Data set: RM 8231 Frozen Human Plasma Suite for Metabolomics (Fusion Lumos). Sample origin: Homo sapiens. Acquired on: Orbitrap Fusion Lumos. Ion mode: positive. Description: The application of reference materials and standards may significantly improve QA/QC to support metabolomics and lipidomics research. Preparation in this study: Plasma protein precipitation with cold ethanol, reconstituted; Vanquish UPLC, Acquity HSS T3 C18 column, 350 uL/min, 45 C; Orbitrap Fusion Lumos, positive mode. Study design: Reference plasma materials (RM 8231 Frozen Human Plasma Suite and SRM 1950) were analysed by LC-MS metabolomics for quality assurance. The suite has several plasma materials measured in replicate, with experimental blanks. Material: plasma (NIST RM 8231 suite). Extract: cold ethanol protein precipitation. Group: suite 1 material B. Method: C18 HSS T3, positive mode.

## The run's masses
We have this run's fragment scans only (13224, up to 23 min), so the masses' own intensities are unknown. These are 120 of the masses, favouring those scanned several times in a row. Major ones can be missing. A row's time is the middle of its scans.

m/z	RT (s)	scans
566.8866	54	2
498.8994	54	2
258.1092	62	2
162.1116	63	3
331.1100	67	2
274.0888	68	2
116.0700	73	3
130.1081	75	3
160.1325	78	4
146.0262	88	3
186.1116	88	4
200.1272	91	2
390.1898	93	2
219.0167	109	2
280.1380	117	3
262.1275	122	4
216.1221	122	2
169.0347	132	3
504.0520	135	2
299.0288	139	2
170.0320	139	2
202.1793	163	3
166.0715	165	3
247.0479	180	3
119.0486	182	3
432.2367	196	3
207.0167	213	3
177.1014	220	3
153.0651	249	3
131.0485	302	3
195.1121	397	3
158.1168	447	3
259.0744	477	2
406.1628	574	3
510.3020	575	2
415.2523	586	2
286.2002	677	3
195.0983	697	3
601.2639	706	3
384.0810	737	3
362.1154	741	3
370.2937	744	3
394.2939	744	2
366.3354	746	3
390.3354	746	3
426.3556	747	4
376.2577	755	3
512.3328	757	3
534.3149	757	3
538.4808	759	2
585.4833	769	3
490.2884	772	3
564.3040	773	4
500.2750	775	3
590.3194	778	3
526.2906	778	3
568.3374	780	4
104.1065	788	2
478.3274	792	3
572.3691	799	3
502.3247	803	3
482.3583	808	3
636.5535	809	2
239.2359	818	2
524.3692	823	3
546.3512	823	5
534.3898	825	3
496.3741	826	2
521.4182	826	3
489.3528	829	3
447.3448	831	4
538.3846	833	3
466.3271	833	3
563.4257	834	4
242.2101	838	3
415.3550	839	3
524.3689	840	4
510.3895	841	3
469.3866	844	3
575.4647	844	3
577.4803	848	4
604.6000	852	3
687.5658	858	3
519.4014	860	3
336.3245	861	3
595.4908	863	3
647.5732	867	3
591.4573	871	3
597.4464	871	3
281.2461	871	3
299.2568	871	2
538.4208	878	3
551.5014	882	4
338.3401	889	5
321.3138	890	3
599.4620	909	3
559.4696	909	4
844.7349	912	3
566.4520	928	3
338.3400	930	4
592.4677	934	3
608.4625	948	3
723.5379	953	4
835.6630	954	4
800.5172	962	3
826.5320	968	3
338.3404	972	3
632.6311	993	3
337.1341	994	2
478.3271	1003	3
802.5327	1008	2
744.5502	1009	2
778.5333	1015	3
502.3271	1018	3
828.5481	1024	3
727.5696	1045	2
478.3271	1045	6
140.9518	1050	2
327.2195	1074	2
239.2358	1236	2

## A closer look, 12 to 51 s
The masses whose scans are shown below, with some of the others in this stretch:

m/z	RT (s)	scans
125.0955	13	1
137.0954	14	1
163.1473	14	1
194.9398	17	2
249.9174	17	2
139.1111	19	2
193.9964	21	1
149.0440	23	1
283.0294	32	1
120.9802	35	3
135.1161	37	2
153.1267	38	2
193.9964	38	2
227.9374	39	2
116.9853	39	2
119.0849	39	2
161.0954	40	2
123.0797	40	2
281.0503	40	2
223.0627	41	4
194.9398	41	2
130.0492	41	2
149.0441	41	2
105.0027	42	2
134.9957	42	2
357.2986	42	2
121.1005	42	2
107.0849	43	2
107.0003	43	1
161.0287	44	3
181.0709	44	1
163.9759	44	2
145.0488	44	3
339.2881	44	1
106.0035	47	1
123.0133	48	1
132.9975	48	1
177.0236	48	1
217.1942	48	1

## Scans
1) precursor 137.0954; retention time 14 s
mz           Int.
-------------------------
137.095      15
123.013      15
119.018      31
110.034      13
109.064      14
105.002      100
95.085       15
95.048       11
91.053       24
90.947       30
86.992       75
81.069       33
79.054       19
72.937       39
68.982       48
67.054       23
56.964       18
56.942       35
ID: Tentative composition C9H13O+. Much of the strong signal is not assigned to this ion.

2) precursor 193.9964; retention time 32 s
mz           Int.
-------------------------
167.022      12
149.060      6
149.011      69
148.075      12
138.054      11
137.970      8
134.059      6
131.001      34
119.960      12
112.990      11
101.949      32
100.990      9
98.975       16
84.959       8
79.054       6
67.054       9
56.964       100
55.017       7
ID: Probably not a sample metabolite as such: calcium adduct ion, CaC3H8NO6+.

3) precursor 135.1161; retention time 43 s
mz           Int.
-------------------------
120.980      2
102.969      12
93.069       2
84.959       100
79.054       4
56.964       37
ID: Tentative composition C10H15+. This ion alone may not settle the call. Much of the strong signal is not assigned to this ion.

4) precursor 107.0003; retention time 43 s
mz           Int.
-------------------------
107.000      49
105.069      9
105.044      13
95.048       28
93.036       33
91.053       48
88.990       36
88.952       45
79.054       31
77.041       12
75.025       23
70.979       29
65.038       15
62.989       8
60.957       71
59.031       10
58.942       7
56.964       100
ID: Neutral losses: H2O to 88.990, 2 H2O to 70.979.

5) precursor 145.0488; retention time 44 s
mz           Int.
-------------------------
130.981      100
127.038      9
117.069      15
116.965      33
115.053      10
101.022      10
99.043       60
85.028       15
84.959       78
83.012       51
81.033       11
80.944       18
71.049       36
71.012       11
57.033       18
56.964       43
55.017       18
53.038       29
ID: The ion is C6H9O4+. Much of the strong signal is not assigned to this ion.

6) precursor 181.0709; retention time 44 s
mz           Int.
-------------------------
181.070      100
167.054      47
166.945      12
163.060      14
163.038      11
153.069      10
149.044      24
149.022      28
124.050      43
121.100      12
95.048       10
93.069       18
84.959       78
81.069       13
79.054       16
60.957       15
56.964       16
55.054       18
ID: Likely formula C7H8N4O2 ([M+H]+, ion C7H9N4O2+).

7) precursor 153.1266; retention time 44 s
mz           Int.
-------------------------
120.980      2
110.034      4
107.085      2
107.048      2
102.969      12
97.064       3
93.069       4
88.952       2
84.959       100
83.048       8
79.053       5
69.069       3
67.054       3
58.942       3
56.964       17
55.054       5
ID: Likely formula C10H16O ([M+H]+, ion C10H17O+). Much of the strong signal is not assigned to this ion.

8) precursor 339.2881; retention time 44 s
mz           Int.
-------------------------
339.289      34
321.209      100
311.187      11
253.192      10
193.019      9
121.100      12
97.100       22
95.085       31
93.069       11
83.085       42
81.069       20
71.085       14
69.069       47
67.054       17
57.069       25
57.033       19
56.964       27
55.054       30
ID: The ion is C21H39O3+. Class: Glycerolipids.
Fragment ions:
- 55.054 C4H7+
- 57.033 C3H5O+
- 57.069 C4H9+
- 67.054 C5H7+
- 69.069 C5H9+
- 71.085 C5H11+
- 81.069 C6H9+
- 83.085 C6H11+
- 93.069 C7H9+
- 95.085 C7H11+
- 97.100 C7H13+
- 121.100 C9H13+
- 339.289 precursor

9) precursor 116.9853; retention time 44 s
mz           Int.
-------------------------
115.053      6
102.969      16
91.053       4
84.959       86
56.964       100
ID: Likely inorganic or metal-containing ion.

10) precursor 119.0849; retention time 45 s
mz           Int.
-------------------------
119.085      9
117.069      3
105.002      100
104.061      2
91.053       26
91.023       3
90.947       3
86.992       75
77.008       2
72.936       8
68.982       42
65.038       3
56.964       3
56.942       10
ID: Tentative composition C9H11+. This ion alone may not settle the call. Much of the strong signal is not assigned to this ion.

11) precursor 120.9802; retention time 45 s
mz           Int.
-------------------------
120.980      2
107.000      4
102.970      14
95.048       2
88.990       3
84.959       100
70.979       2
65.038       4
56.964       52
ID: Probably not a sample metabolite as such: calcium adduct ion, CaCH5O4+.

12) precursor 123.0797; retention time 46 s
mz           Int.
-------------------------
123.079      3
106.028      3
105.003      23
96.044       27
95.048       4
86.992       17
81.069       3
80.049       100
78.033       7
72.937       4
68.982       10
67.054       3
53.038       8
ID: The ion is C8H11O+. May be an in-source fragment. Much of the strong signal is not assigned to this ion.

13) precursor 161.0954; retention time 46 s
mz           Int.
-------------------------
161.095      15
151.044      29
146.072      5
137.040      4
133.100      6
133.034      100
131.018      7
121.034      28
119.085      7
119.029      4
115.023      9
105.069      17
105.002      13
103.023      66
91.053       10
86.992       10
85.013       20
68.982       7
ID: The ion is C11H13O+. A better scan would help confirm this. Much of the strong signal is not assigned to this ion.

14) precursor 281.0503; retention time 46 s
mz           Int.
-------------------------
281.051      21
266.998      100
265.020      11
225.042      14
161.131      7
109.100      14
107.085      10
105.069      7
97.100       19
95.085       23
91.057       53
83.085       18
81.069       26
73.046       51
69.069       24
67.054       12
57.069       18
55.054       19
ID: Likely siloxane background ion.

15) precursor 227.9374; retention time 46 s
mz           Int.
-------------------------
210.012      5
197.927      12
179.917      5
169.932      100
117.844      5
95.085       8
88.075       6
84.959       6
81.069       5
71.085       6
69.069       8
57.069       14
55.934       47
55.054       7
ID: Likely inorganic or metal-containing ion.

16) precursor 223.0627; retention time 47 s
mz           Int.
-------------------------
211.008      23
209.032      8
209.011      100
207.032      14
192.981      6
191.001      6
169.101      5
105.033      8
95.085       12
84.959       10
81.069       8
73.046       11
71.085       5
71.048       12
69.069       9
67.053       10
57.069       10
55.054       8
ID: Small ions: 95.085 C7H11+, 81.069 C6H9+, 71.085 C5H11+, 71.048 C4H7O+, 69.069 C5H9+, 67.053 C5H7+, 57.069 C4H9+, 55.054 C4H7+.

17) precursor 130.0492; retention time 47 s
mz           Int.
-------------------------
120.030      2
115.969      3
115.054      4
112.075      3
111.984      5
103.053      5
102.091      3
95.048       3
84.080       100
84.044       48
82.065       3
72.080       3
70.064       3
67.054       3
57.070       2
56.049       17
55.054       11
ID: Likely formula C5H7NO3 ([M+H]+, ion C5H8NO3+).

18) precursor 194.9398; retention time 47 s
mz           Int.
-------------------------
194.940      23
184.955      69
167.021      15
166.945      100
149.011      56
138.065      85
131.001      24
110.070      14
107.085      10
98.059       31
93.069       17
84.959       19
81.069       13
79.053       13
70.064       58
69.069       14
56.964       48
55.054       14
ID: Neutral losses: CO to 166.945.

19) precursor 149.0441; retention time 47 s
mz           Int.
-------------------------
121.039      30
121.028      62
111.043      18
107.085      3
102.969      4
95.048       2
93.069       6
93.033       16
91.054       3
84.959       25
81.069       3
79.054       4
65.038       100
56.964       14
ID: Small ions: 111.043 C6H7O2+.

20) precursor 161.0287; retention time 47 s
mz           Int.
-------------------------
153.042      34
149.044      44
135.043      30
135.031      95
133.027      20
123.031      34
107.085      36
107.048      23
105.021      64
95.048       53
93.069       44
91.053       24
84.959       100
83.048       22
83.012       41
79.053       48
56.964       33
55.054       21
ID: No annotation.

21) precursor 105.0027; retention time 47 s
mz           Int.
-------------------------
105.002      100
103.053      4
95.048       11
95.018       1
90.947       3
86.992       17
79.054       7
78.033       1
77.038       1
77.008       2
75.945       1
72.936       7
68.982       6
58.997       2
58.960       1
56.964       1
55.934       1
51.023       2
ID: Neutral losses: H2O to 86.992, CO to 77.008, 2 H2O to 68.982.

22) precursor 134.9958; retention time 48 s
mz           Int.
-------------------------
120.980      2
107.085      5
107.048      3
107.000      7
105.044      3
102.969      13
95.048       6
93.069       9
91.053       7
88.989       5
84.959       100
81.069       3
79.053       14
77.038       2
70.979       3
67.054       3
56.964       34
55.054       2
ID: Probably not a sample metabolite as such: calcium adduct ion, CaC2H7O4+.

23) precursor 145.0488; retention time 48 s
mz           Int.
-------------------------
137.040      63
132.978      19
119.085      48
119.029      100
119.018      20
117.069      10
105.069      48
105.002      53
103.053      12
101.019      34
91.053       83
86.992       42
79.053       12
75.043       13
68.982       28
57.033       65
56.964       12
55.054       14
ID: Tentative composition C6H9O4+. This ion alone may not settle the call. Much of the strong signal is not assigned to this ion.

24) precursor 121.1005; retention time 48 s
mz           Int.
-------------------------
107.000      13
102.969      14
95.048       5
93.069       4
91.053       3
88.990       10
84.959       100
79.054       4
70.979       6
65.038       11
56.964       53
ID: The ion is C9H13+. May be an in-source fragment. Much of the strong signal is not assigned to this ion.

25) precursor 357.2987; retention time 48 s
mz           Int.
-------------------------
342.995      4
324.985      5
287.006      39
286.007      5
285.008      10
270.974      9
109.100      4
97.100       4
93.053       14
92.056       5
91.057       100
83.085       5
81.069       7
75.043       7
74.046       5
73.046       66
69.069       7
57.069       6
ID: Tentative composition C21H41O4+. Much of the strong signal is not assigned to this ion.

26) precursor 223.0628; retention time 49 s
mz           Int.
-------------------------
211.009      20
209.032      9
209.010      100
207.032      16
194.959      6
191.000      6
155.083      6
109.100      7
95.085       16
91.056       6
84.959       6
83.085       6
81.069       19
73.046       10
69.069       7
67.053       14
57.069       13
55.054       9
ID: Small ions: 95.085 C7H11+, 83.085 C6H11+, 81.069 C6H9+, 69.069 C5H9+, 67.053 C5H7+, 57.069 C4H9+, 55.054 C4H7+.

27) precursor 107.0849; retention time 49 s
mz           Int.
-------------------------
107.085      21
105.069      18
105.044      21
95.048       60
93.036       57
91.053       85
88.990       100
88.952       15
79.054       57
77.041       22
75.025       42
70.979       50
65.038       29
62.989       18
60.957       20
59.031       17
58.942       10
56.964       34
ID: The ion is C8H11+. May be an in-source fragment. Much of the strong signal is not assigned to this ion.

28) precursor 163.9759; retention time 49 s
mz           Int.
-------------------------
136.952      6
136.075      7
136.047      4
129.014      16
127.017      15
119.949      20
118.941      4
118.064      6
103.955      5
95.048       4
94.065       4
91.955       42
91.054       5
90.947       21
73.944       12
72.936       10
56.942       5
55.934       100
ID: Probably not a sample metabolite as such: iron adduct ion, FeC3H8O4+.

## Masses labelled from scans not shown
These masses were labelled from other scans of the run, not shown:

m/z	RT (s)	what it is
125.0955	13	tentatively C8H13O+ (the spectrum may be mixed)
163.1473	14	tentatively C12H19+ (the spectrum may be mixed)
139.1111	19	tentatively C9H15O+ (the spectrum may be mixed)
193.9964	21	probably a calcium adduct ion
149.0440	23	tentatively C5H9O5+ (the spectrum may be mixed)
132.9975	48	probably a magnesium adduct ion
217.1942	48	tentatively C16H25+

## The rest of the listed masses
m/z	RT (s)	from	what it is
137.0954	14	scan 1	tentatively C9H13O+ (the spectrum may be mixed)
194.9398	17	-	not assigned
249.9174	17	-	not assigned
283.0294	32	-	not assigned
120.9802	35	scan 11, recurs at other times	probably a calcium adduct ion (perhaps background, or a peak's tail)
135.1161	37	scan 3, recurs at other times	tentatively C10H15+ (the spectrum may be mixed) (perhaps background, or a peak's tail)
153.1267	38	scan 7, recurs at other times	probably C10H16O [M+H]+ (the spectrum may be mixed) (perhaps background, or a peak's tail)
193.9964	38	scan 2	probably a calcium adduct ion
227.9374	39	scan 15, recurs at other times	probably an inorganic or metal-containing ion (perhaps background, or a peak's tail)
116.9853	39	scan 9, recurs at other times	probably an inorganic or metal-containing ion (perhaps background, or a peak's tail)
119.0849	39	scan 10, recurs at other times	tentatively C9H11+ (the spectrum may be mixed) (perhaps background, or a peak's tail)
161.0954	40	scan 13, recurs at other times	probably C11H13O+ (the spectrum may be mixed) (perhaps background, or a peak's tail)
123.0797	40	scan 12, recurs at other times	probably C8H11O+ (the spectrum may be mixed) (perhaps background, or a peak's tail)
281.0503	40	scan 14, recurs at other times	probably a siloxane background ion (perhaps background, or a peak's tail)
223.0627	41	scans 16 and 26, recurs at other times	not assigned (perhaps background, or a peak's tail)
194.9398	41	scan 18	not assigned
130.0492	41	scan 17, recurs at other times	probably C5H7NO3 [M+H]+ (perhaps background, or a peak's tail)
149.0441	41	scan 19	not assigned
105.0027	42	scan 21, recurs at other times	not assigned (perhaps background, or a peak's tail)
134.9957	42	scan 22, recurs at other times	probably a calcium adduct ion (perhaps background, or a peak's tail)
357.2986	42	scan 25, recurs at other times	tentatively C21H41O4+ (the spectrum may be mixed) (perhaps background, or a peak's tail)
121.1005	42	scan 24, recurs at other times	probably C9H13+ (the spectrum may be mixed) (perhaps background, or a peak's tail)
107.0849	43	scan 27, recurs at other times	probably C8H11+ (the spectrum may be mixed) (perhaps background, or a peak's tail)
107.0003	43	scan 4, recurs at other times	not assigned (perhaps background, or a peak's tail)
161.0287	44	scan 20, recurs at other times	not assigned (perhaps background, or a peak's tail)
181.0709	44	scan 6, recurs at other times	probably C7H8N4O2 [M+H]+ (perhaps background, or a peak's tail)
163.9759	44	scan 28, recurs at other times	probably an iron adduct ion (perhaps background, or a peak's tail)
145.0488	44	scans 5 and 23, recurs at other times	probably C6H9O4+ (the spectrum may be mixed) (perhaps background, or a peak's tail)
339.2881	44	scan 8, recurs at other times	C21H39O3+ (perhaps background, or a peak's tail)
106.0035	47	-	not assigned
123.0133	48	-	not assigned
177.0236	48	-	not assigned